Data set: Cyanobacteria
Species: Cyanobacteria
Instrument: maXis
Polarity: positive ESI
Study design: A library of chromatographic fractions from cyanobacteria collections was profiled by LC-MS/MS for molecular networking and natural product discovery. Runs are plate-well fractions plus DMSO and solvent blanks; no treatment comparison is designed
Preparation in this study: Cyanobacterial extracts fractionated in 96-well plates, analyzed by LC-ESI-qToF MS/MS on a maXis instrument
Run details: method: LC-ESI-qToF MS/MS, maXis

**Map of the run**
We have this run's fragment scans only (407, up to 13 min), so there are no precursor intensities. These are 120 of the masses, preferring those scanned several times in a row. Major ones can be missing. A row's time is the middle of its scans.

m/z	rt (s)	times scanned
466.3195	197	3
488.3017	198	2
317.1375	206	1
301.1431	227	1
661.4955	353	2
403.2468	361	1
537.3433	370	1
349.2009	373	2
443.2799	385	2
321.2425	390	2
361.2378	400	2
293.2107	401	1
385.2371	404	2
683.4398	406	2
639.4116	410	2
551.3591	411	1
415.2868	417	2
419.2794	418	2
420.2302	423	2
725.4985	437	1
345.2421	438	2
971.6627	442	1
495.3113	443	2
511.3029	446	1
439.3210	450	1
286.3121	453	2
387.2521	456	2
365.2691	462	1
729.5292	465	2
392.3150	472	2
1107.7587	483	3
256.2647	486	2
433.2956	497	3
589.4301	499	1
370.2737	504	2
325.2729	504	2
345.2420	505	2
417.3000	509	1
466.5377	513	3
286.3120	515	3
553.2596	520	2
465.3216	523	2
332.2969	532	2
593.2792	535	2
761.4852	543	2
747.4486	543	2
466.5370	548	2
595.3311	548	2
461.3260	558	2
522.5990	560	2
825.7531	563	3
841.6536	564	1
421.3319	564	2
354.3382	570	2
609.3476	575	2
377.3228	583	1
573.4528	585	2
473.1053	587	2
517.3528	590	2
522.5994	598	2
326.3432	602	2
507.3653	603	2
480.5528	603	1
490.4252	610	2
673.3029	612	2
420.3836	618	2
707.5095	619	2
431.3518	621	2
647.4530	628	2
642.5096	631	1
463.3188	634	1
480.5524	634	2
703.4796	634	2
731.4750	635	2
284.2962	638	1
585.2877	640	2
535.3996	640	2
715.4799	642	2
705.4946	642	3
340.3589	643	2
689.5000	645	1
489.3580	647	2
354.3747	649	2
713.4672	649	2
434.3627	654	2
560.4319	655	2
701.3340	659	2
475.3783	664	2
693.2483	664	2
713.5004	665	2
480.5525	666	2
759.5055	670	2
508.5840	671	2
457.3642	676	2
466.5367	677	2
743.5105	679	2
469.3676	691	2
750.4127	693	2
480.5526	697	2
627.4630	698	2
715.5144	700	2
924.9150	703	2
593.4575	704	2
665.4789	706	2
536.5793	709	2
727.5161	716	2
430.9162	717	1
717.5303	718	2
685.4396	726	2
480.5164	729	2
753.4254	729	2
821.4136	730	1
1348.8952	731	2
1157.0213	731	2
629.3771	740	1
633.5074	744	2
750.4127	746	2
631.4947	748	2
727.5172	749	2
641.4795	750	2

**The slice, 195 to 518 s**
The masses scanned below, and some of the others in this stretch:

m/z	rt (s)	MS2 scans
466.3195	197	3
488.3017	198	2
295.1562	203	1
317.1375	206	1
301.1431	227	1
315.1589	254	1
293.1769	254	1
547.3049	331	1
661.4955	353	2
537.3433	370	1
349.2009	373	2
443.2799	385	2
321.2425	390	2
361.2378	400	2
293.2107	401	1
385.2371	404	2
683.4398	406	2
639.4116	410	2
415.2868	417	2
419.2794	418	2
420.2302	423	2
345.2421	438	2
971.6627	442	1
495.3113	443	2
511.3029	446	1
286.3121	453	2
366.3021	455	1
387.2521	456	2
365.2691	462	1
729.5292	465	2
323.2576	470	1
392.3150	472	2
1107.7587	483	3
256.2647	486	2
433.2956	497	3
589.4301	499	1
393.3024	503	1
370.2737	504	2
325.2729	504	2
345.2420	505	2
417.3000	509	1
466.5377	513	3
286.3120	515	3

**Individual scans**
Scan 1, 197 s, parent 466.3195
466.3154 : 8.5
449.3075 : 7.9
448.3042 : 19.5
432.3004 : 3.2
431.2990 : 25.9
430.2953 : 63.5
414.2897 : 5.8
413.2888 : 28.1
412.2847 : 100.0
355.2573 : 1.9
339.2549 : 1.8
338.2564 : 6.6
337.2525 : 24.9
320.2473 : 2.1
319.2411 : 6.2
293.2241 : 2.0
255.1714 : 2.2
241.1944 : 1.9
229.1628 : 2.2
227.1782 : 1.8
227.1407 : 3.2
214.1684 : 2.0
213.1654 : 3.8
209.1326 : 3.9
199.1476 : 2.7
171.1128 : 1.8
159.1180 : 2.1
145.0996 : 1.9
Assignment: Likely glycocholic acid, CC(CCC(=O)NCC(=O)O)C1CCC2C3C(O)CC4CC(O)CCC4(C)C3CC(O)C12C (C26H43NO6, [M+H]+). (p = 0.89). Class: Steroids and steroid derivatives.
Peak assignments:
- 466.3154 = C26H44NO6+ (precursor)
- 448.3042 = C26H42NO5+
- 430.2953 = C26H40NO4+
- 412.2847 = C26H38NO3+
- 337.2525 = C24H33O+
- 319.2411 = C24H31+
Structure candidates for C26H43NO6 [M+H]+, most likely first:
- glycocholic acid, CC(CCC(=O)NCC(=O)O)C1CCC2C3C(O)CC4CC(O)CCC4(C)C3CC(O)C12C (0.89)
- something else (0.11)

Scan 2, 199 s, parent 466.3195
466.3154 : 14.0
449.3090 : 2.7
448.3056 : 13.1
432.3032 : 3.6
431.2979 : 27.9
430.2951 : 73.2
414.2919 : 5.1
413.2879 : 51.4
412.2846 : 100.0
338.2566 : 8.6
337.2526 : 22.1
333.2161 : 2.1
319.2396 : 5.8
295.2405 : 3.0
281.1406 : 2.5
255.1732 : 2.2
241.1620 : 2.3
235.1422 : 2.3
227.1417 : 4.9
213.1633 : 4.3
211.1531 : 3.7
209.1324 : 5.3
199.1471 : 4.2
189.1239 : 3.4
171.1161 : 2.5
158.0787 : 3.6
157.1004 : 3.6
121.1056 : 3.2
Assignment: Likely glycocholic acid, CC(CCC(=O)NCC(=O)O)C1CCC2C3C(O)CC4CC(O)CCC4(C)C3CC(O)C12C (C26H43NO6, [M+H]+). (p = 0.79). Class: Steroids and steroid derivatives.
Peak assignments:
- 466.3154 = C26H44NO6+ (precursor)
- 448.3056 = C26H42NO5+
- 430.2951 = C26H40NO4+
- 413.2879 = C23H41O6+
- 412.2846 = C26H38NO3+
- 337.2526 = C24H33O+
- 319.2396 = C24H31+
- 227.1417 = C16H19O+
- 213.1633 = C16H21+
- 209.1324 = C16H17+
- 199.1471 = C15H19+
Structure candidates for C26H43NO6 [M+H]+, most likely first:
- glycocholic acid, CC(CCC(=O)NCC(=O)O)C1CCC2C3C(O)CC4CC(O)CCC4(C)C3CC(O)C12C (0.79)
- CC(CCC(=O)NCC(=O)O)C1CCC2C3(O)CCC4CC(O)CCC4(C)C3CC(O)C12C (0.09)
- something else (0.12)

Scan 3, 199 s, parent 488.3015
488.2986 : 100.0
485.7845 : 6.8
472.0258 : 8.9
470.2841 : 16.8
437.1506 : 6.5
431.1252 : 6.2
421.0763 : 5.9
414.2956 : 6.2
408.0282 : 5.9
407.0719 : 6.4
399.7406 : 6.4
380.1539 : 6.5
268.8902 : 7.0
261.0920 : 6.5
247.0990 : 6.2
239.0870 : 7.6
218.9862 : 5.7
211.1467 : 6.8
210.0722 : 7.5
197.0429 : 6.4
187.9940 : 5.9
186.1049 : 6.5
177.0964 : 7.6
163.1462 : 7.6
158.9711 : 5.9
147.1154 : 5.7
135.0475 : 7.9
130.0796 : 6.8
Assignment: Appears at about the same time as scan 1, and the two masses fit one molecule, C26H43NO6, as [M+H]+ there and [M+Na]+ here. The ion is then C26H43NNaO6+.

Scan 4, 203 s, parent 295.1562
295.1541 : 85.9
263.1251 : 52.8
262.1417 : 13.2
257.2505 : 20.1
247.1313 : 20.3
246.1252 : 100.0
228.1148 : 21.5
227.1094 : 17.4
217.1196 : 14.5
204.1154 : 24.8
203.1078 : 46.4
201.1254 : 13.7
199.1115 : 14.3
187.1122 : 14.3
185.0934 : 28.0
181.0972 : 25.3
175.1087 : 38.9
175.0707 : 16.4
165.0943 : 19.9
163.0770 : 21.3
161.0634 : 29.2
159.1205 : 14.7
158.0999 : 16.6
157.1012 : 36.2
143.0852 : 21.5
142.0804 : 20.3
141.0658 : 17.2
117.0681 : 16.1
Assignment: Best ion formula, uncertain: C16H23O5+.

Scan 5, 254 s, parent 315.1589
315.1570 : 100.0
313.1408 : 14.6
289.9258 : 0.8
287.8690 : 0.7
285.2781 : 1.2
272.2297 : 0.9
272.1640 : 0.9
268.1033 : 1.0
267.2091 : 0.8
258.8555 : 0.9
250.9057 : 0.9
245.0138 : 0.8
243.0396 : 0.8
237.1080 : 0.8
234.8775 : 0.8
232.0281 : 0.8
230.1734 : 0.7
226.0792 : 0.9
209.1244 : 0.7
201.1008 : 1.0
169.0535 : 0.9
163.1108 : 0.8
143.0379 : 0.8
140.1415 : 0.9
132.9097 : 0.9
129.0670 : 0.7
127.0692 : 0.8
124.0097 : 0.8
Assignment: Best ion formula, uncertain: C17H24NaO4+. This ion alone may not settle the call.

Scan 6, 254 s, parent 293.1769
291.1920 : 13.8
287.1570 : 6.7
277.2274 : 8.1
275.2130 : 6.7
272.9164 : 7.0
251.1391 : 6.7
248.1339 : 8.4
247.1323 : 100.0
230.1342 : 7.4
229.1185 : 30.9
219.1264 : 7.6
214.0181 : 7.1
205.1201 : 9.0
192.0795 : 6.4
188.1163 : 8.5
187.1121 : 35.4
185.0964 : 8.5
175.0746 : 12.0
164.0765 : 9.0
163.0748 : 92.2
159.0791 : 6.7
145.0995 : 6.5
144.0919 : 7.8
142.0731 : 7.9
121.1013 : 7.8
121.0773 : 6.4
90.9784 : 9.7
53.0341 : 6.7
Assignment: Best ion formula, uncertain: C17H25O4+. (p = 0.81).
Peak assignments:
- 247.1323 = C15H19O3+
- 205.1201 = C13H17O2+
- 187.1121 = C13H15O+
- 175.0746 = C11H11O2+
- 163.0748 = C10H11O2+
- 159.0791 = C11H11O+
- 145.0995 = C11H13+
- 121.1013 = C9H13+

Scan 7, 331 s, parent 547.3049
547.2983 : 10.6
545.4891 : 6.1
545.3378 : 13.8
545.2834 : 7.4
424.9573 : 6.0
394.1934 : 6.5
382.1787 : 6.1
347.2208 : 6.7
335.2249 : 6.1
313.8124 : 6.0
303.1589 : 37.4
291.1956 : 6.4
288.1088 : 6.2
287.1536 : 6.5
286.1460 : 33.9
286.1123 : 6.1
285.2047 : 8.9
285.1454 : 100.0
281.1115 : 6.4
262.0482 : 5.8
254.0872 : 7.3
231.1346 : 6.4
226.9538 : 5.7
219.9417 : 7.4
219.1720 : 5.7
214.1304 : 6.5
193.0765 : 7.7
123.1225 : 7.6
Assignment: Best ion formula, uncertain: C32H44NaO6+. This scan alone may not settle the call. (p = 0.88).
Peak assignments:
- 547.2983 = C32H44NaO6+ (precursor)
- 335.2249 = C20H31O4+
- 281.1115 = C16H18NaO3+
- 231.1346 = C13H20NaO2+

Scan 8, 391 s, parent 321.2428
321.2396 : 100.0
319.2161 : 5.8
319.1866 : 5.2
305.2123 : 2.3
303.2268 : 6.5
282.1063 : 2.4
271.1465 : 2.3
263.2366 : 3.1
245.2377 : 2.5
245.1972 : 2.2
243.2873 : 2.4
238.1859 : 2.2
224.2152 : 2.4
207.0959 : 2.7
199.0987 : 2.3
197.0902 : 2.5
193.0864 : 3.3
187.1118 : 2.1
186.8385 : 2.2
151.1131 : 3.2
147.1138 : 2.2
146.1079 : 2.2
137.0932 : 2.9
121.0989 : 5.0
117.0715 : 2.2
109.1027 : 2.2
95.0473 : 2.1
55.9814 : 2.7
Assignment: Best ion formula, uncertain: C20H33O3+.

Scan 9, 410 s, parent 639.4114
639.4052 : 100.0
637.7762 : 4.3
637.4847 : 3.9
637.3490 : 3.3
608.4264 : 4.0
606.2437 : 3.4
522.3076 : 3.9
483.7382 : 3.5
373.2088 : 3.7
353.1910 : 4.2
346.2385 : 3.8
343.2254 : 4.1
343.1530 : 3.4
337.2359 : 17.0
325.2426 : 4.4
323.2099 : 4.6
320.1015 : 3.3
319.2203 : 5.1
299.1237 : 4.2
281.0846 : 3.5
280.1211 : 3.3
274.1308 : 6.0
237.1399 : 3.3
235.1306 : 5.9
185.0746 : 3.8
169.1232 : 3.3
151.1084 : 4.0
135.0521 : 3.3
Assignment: [M+Na]+ of C33H60O10; a weak lead is Nonoxynol-9, CCCCCCCCCc1ccc(OCCOCCOCCOCCOCCOCCOCCOCCOCCO)cc1 or something close to it. This ion alone may not settle the call. (p = 0.55).
Peak assignments:
- 639.4052 = C33H60NaO10+ (precursor)
- 373.2088 = C15H33O10+
- 353.1910 = C17H30NaO6+
- 323.2099 = C15H31O7+
- 169.1232 = C10H17O2+
- 151.1084 = C8H16NaO+

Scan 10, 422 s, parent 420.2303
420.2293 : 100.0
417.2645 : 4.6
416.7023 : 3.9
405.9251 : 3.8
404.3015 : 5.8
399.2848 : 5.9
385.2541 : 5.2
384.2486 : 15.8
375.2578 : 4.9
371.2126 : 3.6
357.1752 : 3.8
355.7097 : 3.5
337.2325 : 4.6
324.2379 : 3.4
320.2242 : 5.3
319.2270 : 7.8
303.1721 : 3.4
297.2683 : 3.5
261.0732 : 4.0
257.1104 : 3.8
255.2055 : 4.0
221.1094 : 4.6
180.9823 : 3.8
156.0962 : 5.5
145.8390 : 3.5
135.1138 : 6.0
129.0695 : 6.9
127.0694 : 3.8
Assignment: Best ion formula, uncertain: C25H35KNO2+. This ion alone may not settle the call.

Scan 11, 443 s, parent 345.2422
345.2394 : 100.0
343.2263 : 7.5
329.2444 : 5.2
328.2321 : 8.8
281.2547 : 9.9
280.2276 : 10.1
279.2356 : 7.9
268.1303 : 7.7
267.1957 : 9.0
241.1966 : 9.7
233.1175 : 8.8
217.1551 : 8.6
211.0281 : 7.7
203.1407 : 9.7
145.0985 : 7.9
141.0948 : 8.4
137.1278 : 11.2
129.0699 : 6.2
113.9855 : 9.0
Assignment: Best ion formula, uncertain: C22H33O3+. This scan alone may not settle the call.

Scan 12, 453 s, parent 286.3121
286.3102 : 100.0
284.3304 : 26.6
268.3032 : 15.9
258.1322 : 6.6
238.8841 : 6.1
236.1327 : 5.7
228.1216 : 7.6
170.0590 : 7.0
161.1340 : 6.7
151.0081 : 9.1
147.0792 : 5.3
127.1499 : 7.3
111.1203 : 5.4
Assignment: Best ion formula, uncertain: C18H40NO+. This scan alone may not settle the call.

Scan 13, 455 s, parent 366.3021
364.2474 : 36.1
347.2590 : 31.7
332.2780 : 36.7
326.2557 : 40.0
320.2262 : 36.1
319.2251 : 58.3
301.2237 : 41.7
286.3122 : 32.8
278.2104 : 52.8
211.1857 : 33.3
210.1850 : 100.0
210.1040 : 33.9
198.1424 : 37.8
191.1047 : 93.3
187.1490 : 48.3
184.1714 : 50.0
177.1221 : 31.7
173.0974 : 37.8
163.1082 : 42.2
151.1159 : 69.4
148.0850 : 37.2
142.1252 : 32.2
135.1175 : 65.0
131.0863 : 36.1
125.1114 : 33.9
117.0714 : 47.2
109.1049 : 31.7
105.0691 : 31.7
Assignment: Best ion formula, uncertain: C22H40NO3+.

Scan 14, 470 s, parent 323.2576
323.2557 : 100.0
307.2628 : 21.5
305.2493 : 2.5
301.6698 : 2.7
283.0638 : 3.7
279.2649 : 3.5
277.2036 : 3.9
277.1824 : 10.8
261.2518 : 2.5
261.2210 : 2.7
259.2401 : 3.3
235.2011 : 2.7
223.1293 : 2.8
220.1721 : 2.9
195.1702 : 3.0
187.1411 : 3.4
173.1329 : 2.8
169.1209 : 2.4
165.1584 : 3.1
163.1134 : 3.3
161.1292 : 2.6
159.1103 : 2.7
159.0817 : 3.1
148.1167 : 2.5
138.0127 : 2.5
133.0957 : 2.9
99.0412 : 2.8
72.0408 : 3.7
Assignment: Best ion formula, uncertain: C20H35O3+. This scan alone may not settle the call.

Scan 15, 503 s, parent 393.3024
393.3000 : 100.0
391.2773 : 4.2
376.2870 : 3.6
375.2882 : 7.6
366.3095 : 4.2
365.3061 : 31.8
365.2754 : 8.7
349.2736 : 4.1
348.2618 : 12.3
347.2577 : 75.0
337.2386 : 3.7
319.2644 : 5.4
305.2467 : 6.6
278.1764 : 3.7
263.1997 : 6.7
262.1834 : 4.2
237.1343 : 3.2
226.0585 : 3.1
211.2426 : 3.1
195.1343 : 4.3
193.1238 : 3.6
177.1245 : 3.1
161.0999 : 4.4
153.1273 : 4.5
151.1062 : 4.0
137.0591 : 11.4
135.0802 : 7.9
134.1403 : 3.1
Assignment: Best ion formula, uncertain: C24H41O4+. (p = 0.55).
Peak assignments:
- 393.3000 = C24H41O4+ (precursor)
- 375.2882 = C24H39O3+
- 365.3061 = C23H41O3+
- 349.2736 = C22H37O3+
- 347.2577 = C22H35O3+
- 337.2386 = C20H33O4+
- 319.2644 = C21H35O2+
- 305.2467 = C20H33O2+
- 263.1997 = C17H27O2+
- 211.2426 = C15H31+
- 193.1238 = C12H17O2+
- 153.1273 = C10H17O+
- 137.0591 = C8H9O2+
- 135.0802 = C9H11O+

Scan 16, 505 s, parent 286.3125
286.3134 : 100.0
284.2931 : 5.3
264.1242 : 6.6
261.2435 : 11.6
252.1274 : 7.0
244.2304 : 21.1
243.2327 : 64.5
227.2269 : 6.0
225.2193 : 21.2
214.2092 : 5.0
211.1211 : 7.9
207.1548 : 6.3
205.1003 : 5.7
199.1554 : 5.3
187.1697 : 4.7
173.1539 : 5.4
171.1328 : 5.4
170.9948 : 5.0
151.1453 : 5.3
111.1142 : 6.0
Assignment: Best ion formula, uncertain: C18H40NO+. This scan alone may not settle the call. Some main peaks are unassigned, so the spectrum may be mixed.

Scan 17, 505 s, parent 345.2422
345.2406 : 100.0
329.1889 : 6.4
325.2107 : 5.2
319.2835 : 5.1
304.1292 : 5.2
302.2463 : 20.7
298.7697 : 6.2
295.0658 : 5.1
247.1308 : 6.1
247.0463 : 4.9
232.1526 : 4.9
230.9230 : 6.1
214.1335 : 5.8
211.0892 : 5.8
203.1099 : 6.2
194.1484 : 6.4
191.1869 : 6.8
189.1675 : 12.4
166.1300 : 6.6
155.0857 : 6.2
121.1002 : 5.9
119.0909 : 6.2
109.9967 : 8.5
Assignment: Best ion formula, uncertain: C20H34NaO3+. This ion alone may not settle the call.

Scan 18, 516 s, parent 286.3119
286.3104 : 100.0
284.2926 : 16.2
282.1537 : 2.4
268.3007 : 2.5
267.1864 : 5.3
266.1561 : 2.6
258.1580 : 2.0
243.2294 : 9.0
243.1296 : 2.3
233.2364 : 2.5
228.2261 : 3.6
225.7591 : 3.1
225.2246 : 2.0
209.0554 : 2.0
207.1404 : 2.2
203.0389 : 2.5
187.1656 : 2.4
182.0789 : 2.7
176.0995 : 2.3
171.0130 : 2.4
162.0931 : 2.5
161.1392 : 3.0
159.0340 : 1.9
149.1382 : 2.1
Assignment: Best ion formula, uncertain: C18H40NO+. This scan alone may not settle the call.

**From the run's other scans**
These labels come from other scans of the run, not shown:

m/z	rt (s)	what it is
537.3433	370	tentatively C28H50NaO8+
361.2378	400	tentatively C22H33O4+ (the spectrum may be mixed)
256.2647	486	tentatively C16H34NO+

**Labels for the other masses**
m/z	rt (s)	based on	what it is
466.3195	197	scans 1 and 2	likely glycocholic acid, C26H43NO6 [M+H]+
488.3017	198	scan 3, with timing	probably [M+Na]+ of the molecule that gives 466.3195 (likely glycocholic acid)
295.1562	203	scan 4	tentatively C16H23O5+
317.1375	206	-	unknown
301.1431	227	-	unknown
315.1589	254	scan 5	tentatively C17H24NaO4+
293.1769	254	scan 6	tentatively C17H25O4+
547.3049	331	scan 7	tentatively C32H44NaO6+
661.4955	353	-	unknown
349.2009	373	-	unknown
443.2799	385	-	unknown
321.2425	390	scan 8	tentatively C20H33O3+
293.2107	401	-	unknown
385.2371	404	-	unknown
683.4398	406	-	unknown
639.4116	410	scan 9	tentatively Nonoxynol-9 or an isomer, C33H60O10 [M+Na]+, usually a lab contaminant
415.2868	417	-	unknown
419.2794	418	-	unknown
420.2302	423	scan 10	tentatively C25H35KNO2+
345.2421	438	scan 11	tentatively C22H33O3+
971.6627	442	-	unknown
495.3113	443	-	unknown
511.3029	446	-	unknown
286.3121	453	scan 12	tentatively C18H40NO+
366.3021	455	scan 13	tentatively C22H40NO3+
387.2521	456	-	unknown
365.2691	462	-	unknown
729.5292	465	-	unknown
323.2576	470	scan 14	tentatively C20H35O3+
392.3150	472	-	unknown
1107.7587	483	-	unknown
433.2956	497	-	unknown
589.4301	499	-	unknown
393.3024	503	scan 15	tentatively C24H41O4+
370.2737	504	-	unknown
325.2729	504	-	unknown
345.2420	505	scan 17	tentatively C20H34NaO3+
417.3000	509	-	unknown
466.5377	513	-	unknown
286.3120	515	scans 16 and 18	tentatively C18H40NO+ (the spectrum may be mixed)

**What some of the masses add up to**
- At 197 s, 2 masses probably come from one molecule, likely glycocholic acid (C26H43NO6): 466.3195 [M+H]+ and 488.3017 [M+Na]+.